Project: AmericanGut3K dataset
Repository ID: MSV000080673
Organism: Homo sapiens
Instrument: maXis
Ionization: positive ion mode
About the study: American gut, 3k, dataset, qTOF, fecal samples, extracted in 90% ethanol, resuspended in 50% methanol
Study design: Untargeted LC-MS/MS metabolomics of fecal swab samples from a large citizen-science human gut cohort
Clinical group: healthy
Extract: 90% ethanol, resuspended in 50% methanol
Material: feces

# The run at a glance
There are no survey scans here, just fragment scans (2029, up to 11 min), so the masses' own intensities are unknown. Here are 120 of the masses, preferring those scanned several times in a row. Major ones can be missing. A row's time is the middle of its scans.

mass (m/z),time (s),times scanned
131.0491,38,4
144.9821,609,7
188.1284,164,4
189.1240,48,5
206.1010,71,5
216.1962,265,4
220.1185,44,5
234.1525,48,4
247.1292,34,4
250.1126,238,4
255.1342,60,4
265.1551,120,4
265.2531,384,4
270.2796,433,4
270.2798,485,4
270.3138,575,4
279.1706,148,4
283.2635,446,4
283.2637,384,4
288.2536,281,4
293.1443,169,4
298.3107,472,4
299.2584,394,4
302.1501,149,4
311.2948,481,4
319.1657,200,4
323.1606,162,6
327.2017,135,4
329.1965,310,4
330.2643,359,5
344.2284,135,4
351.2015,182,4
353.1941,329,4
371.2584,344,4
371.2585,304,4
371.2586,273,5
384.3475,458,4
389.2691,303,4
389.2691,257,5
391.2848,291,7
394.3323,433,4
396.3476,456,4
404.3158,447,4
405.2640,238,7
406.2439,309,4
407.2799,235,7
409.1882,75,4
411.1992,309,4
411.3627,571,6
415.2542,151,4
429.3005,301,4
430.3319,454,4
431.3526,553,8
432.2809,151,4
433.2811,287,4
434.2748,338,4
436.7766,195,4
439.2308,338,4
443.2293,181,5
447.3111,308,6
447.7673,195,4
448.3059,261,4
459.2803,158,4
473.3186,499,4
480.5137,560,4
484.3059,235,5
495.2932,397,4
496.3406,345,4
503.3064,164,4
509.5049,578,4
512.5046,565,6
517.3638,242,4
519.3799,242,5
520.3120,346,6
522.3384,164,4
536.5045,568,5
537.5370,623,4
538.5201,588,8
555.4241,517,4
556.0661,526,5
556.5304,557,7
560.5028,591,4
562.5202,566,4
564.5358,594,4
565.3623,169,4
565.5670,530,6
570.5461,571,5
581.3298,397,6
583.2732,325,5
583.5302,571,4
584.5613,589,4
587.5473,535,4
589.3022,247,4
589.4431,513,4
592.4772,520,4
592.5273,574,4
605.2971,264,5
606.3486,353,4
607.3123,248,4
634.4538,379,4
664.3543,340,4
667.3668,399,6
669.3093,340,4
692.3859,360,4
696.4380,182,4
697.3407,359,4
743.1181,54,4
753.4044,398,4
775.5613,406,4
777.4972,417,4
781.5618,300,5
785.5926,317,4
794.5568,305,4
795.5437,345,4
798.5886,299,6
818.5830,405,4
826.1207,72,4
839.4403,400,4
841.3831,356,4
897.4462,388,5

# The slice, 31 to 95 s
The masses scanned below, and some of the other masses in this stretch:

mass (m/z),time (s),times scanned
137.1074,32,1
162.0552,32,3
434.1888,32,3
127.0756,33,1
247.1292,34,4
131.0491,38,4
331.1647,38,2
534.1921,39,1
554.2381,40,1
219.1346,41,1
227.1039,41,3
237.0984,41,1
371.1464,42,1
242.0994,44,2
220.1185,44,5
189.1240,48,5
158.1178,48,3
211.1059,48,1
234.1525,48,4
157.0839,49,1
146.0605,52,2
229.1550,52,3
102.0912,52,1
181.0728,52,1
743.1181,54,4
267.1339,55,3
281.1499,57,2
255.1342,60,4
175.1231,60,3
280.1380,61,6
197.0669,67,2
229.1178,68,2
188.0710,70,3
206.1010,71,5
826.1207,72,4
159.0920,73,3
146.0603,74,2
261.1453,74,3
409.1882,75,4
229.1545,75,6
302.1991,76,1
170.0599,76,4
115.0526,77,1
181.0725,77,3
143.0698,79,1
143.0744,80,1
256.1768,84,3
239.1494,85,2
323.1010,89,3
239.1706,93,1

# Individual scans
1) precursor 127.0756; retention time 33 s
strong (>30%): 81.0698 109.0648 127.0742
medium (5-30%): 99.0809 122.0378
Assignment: Likely formula C7H10O2 ([M+H]+, ion C7H11O2+). Estimated probability 0.95.
Peaks:
  81.0698 C6H9+ loss of CH2O2
  99.0809 C6H11O+ loss of CO
  109.0648 C7H9O+ loss of H2O
  127.0742 precursor
Possible structures for C7H10O2 [M+H]+ (probability):
  CC1CC(C)C(=O)C1=O 30%
  1-Cyclohexene-1-carboxylic acid, O=C(O)C1=CCCCC1 11%
  3,4-Dimethyl-1,2-cyclopentanedione, CC1CC(=O)C(=O)C1C 5%
  3-Methyl-1,2-cyclohexanedione, CC1CCCC(=O)C1=O 5%
  3,3-dimethylcyclopentane-1,2-dione, CC1(C)CCC(=O)C1=O 3%
  not listed 46%

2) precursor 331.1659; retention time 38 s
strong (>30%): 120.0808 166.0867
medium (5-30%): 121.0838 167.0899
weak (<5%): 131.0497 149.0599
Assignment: Ion formula C18H23N2O4+; adduct and structure open. Estimated probability 1.00. Class: Carboxylic acids and derivatives.
Peaks:
  120.0808 C8H10N+
  166.0867 C9H12NO2+

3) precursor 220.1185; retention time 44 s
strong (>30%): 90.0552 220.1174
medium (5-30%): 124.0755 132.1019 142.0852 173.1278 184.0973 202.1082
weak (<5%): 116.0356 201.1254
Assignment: Tentative: pantothenic acid (C9H17NO5, [M+H]+), CC(C)(CO)C(O)C(=O)NCCC(=O)O, or a close isomer. Belongs to Organic oxygen compounds > Organooxygen compounds.
Peaks:
  90.0552 C3H8NO2+
  124.0755 C7H10NO+
  184.0973 C9H14NO3+ loss of 2 H2O
  202.1082 C9H16NO4+ loss of H2O
  220.1174 precursor

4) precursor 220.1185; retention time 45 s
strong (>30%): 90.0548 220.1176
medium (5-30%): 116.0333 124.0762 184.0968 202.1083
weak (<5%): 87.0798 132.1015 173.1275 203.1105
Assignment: [M+H]+ of C9H17NO5. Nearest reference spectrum pantothenic acid, CC(C)(CO)C(O)C(=O)NCCC(=O)O; the fit is partial, so an isomer is as likely. (Organic oxygen compounds / Organooxygen compounds).
Peaks:
  87.0798 C5H11O+
  90.0548 C3H8NO2+
  116.0333 C4H6NO3+
  124.0762 C7H10NO+
  184.0968 C9H14NO3+ loss of 2 H2O
  202.1083 C9H16NO4+ loss of H2O
  220.1176 precursor

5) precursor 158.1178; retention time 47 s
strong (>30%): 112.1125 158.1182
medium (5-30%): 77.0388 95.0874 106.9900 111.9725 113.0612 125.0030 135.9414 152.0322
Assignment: Ion formula C8H16NO2+; adduct and structure open. Estimated probability 0.98.
Peaks:
  77.0388 C6H5+
  112.1125 C7H14N+ loss of CH2O2
  158.1182 precursor

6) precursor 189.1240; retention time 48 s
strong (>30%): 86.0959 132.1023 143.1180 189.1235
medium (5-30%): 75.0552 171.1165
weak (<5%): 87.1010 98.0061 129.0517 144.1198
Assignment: Likely formula C8H16N2O3 ([M+H]+, ion C8H17N2O3+). Estimated probability 0.94. Class: Carboxylic acids and derivatives.
Peaks:
  75.0552 C2H7N2O+
  86.0959 C5H12N+
  132.1023 C6H14NO2+ loss of C2H3NO
  143.1180 C7H15N2O+ loss of CH2O2
  189.1235 precursor
Possible structures for C8H16N2O3 [M+H]+ (probability):
  Gly-Ile, CCC(C)C(NC(=O)CN)C(=O)O 15%
  Gly-Leu, CC(C)CC(NC(=O)CN)C(=O)O 12%
  not listed 73%

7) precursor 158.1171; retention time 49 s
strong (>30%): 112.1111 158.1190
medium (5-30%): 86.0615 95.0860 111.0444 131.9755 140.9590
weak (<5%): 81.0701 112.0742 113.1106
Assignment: Best ion formula, uncertain: C8H16NO2+. This scan alone may not settle the call.

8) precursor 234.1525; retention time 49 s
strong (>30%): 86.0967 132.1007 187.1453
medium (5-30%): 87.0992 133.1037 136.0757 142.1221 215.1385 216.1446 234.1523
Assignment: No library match. Formula: undetermined. By mass alone: 86.0967 C5H12N+. Commonly read as 86.0967 (leucine or isoleucine immonium), though other structures fit.

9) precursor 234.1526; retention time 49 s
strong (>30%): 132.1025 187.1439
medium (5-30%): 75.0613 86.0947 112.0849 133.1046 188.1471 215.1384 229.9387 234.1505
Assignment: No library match. Formula: undetermined. By mass alone: 132.1025 C6H14NO2+.

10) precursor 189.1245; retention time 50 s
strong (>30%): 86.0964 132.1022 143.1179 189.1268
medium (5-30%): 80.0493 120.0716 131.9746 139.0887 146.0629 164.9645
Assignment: Likely formula C8H16N2O3 ([M+H]+, ion C8H17N2O3+). Estimated probability 0.91. Class: Carboxylic acids and derivatives. This scan alone may not settle the call.
Peaks:
  80.0493 C5H6N+
  86.0964 C5H12N+
  132.1022 C6H14NO2+ loss of C2H3NO
  143.1179 C7H15N2O+ loss of CH2O2

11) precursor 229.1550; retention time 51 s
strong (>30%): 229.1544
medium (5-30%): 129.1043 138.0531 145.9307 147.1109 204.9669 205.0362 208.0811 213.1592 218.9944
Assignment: Ion formula C11H21N2O3+; adduct and structure open. This scan alone may not settle the call.

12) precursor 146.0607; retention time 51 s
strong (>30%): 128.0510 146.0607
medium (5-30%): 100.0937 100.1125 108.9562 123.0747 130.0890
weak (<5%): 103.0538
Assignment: Ion formula C9H8NO+; adduct and structure open. This scan alone may not settle the call.

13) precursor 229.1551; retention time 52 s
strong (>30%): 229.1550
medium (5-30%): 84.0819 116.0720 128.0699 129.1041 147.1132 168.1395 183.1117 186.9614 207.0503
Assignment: Ion formula C11H21N2O3+; adduct and structure open. This scan alone may not settle the call.

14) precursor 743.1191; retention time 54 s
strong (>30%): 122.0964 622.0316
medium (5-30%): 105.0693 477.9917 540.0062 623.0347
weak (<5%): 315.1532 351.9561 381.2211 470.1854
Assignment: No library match. Formula: undetermined. By mass alone: 122.0964 C8H12N+, 105.0693 C8H9+.

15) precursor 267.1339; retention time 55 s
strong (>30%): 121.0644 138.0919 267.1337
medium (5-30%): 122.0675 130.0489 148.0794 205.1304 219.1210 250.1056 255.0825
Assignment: Likely formula C13H18N2O4 ([M+H]+, ion C13H19N2O4+). This scan alone may not settle the call. Estimated probability 0.76.
Peaks:
  121.0644 C8H9O+
  138.0919 C8H12NO+
  267.1337 precursor
Possible structures for C13H18N2O4 [M+H]+ (probability):
  gamma-glutamyltyramine, NC(CCC(=O)NCCc1ccc(O)cc1)C(=O)O 15%
  NC(=O)CCC(NCCc1ccc(O)cc1)C(=O)O 3%
  not listed 82%

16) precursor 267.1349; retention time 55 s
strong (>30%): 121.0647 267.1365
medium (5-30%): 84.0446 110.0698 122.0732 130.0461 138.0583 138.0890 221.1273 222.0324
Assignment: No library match. Candidate ion formulas, none certain: C13H19N2O4+, score 0.64. Top candidate: [M+H]+ of C13H18N2O4. Under C13H19N2O4+: peaks explained: 121.0647 C8H9O+, 84.0446 C4H6NO+.

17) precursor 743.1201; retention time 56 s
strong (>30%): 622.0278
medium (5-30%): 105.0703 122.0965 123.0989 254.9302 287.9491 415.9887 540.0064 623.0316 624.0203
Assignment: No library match. Formula: undetermined. By mass alone: 122.0965 C8H12N+, 105.0703 C8H9+.

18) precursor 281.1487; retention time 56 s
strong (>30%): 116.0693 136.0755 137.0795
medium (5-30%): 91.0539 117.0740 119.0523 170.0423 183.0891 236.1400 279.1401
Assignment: Best ion formula, uncertain: C14H21N2O4+.

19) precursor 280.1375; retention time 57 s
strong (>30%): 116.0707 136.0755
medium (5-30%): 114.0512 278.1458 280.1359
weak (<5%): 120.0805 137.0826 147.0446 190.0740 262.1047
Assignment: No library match. Candidate ion formulas, none certain: C15H22NO2S+, score 0.22. By mass alone: 116.0707 C5H10NO2+.

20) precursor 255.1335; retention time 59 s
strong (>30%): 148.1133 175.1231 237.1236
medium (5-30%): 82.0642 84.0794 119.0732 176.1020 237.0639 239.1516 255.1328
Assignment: Best ion formula, uncertain: C12H19N2O4+. This scan alone may not settle the call.

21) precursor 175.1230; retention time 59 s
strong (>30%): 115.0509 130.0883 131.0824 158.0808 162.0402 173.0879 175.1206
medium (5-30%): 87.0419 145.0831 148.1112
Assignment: Best ion formula, uncertain: C11H15N2+.

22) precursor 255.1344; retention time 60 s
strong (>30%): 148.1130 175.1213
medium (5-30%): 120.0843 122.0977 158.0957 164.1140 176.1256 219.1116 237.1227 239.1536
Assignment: [M+H]+ of C12H18N2O4; best candidate, uncertain: pyrraline, NC(CCCCn1c(C=O)ccc1CO)C(=O)O. This scan alone may not settle the call. Estimated probability 0.56.
Peaks:
  148.1130 C10H14N+
  158.0957 C11H12N+
  237.1227 C12H17N2O3+ loss of H2O
Possible structures for C12H18N2O4 [M+H]+ (probability):
  pyrraline, NC(CCCCn1c(C=O)ccc1CO)C(=O)O 56%
  not listed 44%

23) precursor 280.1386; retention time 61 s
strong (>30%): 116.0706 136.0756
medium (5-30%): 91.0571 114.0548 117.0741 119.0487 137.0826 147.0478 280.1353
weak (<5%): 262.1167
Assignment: Best ion formula, uncertain: C11H22NO7+. This scan alone may not settle the call. Estimated probability 0.57.
Peaks:
  114.0548 C5H8NO2+
  116.0706 C5H10NO2+
  119.0487 C8H7O+
  136.0756 C8H10NO+
  137.0826 C8H11NO+•

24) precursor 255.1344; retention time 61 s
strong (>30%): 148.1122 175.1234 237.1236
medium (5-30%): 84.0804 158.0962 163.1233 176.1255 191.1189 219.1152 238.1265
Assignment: Likely pyrraline, NC(CCCCn1c(C=O)ccc1CO)C(=O)O or a close isomer (C12H18N2O4, [M+H]+). Estimated probability 0.78. Class: Carboxylic acids and derivatives.
Peaks:
  84.0804 C5H10N+
  148.1122 C10H14N+
  158.0962 C11H12N+
  163.1233 C10H15N2+ loss of C2H4O4
  175.1234 C11H15N2+ loss of CH4O4
  191.1189 C11H15N2O+ loss of CH2O2 + H2O
  237.1236 C12H17N2O3+ loss of H2O
Possible structures for C12H18N2O4 [M+H]+ (probability):
  pyrraline, NC(CCCCn1c(C=O)ccc1CO)C(=O)O 42%
  NC(CCCCc1cc(CO)[nH]c1C=O)C(=O)O 4%
  not listed 54%

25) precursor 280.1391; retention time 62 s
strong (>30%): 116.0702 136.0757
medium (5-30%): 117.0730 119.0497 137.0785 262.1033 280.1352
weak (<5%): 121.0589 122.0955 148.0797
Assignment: Best ion formula, uncertain: C11H22NO7+. This scan alone may not settle the call. Estimated probability 0.80.
Peaks:
  116.0702 C5H10NO2+
  119.0497 C8H7O+
  122.0955 C8H12N+
  136.0757 C8H10NO+

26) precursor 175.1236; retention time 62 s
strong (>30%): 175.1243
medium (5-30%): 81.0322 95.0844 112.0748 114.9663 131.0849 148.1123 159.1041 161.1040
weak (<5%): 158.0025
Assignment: Best ion formula, uncertain: C11H15N2+. May be an in-source fragment.

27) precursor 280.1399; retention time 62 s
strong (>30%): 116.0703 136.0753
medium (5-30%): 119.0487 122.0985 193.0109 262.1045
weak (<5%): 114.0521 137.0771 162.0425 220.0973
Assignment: Best ion formula, uncertain: C11H22NO7+. This scan alone may not settle the call. Estimated probability 0.74.
Peaks:
  116.0703 C5H10NO2+
  119.0487 C8H7O+
  136.0753 C8H10NO+

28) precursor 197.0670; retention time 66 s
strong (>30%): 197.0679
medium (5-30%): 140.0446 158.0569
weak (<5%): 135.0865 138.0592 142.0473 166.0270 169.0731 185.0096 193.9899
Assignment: Likely formula C7H8N4O3 ([M+H]+, ion C7H9N4O3+). Estimated probability 0.95.
Peaks:
  140.0446 C5H6N3O2+ loss of C2H3NO
  158.0569 C5H8N3O3+ loss of C2HN
  197.0679 precursor

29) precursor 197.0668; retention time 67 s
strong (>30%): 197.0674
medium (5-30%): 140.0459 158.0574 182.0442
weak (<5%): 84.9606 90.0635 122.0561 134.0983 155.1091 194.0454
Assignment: Likely formula C7H8N4O3 ([M+H]+, ion C7H9N4O3+). This scan alone may not settle the call. Estimated probability 0.89.
Peaks:
  140.0459 C5H6N3O2+ loss of C2H3NO
  182.0442 C6H6N4O3+•
  197.0674 precursor
Possible structures for C7H8N4O3 [M+H]+ (probability):
  1,9-dimethyluric acid, Cn1c(=O)[nH]c2c([nH]c(=O)n2C)c1=O 28%
  1,7-dimethyluric acid, Cn1c(=O)[nH]c2[nH]c(=O)n(C)c2c1=O 28%
  1,3-dimethyluric acid, Cn1c(=O)c2[nH]c(=O)[nH]c2n(C)c1=O 3%
  not listed 41%

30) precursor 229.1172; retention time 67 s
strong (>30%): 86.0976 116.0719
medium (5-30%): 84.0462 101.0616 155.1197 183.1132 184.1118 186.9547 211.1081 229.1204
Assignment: Ion formula C10H17N2O4+; adduct and structure open. This scan alone may not settle the call.

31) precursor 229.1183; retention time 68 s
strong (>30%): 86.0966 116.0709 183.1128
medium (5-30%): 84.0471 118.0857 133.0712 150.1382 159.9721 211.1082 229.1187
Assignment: Ion formula C10H17N2O4+; adduct and structure open. Estimated probability 0.99. Class: Carboxylic acids and derivatives.
Peaks:
  86.0966 C5H12N+
  116.0709 C5H10NO2+
  118.0857 C5H12NO2+
  183.1128 C9H15N2O2+ loss of CH2O2
  211.1082 C10H15N2O3+ loss of H2O
  229.1187 precursor

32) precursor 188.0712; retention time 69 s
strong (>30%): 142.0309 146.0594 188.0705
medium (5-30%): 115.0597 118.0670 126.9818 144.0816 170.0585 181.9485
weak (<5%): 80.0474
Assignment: Ion formula C11H10NO2+; adduct and structure open.

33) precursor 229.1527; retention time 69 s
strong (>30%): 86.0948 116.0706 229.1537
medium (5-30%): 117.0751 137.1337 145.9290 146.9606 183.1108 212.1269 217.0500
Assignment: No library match. Formula: undetermined. Neutral losses: NH3 to 212.1269, C2H6O to 183.1108. By mass alone: 116.0706 C5H10NO2+.

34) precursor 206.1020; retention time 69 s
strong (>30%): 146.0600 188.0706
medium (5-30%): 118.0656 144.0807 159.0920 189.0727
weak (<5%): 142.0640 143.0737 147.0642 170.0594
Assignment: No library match. Formula: undetermined. By mass alone: 118.0656 C8H8N+.

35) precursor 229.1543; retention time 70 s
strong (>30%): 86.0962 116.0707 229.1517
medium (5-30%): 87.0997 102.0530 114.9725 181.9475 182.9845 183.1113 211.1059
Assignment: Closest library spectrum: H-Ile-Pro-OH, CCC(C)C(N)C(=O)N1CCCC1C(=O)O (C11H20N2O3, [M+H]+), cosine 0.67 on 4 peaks; too weak to name it. Candidate ion formulas, none certain: C11H21N2O3+, score 0.13. Neutral losses: C2H6O to 183.1113. By mass alone: 116.0707 C5H10NO2+, 86.0962 C5H12N+. Commonly read as 86.0962 (leucine or isoleucine immonium), though other structures fit.

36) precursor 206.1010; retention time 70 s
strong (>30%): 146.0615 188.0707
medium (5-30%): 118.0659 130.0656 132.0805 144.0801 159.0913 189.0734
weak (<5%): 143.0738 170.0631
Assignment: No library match. Formula: undetermined. By mass alone: 144.0801 C10H10N+, 132.0805 C9H10N+, 130.0656 C9H8N+, 118.0659 C8H8N+.

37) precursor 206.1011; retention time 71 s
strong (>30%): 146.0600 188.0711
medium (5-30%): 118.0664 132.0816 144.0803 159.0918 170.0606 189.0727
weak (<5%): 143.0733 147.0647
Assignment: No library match. Formula: undetermined. By mass alone: 144.0803 C10H10N+, 132.0816 C9H10N+.

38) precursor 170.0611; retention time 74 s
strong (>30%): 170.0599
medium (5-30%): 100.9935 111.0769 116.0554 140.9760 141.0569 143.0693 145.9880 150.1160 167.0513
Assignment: Ion formula C11H8NO+; adduct and structure open. This scan alone may not settle the call.

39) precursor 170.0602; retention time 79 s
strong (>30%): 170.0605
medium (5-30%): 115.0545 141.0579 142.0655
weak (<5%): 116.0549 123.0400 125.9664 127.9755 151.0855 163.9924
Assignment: Likely formula C11H7NO ([M+H]+, ion C11H8NO+). Estimated probability 0.94.
Peaks:
  115.0545 C9H7+ loss of C2HNO
  141.0579 C10H7N+•
  142.0655 C10H8N+ loss of CO
  170.0605 precursor

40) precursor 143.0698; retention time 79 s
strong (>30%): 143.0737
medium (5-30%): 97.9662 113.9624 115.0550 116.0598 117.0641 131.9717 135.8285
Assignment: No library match. Formula: undetermined. Neutral losses: HCN to 116.0598.

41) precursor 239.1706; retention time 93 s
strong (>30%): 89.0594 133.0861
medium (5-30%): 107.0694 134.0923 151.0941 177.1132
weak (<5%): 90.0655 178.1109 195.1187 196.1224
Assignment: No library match. Formula: undetermined.

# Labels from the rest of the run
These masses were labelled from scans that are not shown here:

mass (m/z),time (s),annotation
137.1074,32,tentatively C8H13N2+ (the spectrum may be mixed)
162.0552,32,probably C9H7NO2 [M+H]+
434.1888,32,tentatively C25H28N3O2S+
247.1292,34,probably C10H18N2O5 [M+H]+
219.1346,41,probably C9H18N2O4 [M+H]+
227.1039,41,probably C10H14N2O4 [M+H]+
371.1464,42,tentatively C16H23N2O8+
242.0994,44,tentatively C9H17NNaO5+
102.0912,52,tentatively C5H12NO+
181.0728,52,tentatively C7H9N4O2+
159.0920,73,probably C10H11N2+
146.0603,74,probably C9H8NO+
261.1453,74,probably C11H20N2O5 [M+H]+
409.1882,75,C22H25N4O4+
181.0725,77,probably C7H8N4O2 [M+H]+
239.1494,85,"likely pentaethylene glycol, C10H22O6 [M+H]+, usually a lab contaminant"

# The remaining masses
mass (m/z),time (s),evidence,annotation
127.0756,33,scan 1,probably C7H10O2 [M+H]+
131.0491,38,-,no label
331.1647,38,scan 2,C18H23N2O4+
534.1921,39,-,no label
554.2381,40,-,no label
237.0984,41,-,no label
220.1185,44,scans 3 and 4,"tentatively pantothenic acid or an isomer, C9H17NO5 [M+H]+"
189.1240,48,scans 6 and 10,probably C8H16N2O3 [M+H]+
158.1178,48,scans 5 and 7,C8H16NO2+
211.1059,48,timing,probably [M+Na]+ of the molecule that gives 189.1240 (C8H16N2O3)
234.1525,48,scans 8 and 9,no label
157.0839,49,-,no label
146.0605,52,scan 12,probably C9H8NO+
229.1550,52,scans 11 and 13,probably C11H21N2O3+
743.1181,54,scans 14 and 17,no label
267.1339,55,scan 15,probably C13H18N2O4 [M+H]+
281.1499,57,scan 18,tentatively C14H21N2O4+
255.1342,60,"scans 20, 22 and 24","likely pyrraline or an isomer, C12H18N2O4 [M+H]+"
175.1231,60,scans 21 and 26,tentatively C11H15N2+
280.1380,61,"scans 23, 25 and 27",tentatively C11H22NO7+
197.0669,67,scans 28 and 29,probably C7H8N4O3 [M+H]+
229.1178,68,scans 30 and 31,probably C10H17N2O4+
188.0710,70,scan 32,probably C11H10NO2+
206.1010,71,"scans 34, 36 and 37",no label
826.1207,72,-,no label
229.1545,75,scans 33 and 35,no label
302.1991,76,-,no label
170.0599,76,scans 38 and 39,probably C11H7NO [M+H]+
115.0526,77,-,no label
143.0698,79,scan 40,no label
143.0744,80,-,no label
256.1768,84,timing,"probably [M+NH4]+ of the molecule that gives 239.1494 (likely pentaethylene glycol), usually a lab contaminant"
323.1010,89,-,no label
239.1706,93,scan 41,no label

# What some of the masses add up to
- At 48 s, 2 masses probably come from one molecule, C8H16N2O3: 189.1240 [M+H]+ and 211.1059 [M+Na]+.
- At 85 s, 2 masses probably come from one molecule, likely pentaethylene glycol (C10H22O6), usually a lab contaminant: 239.1494 [M+H]+ and 256.1768 [M+NH4]+.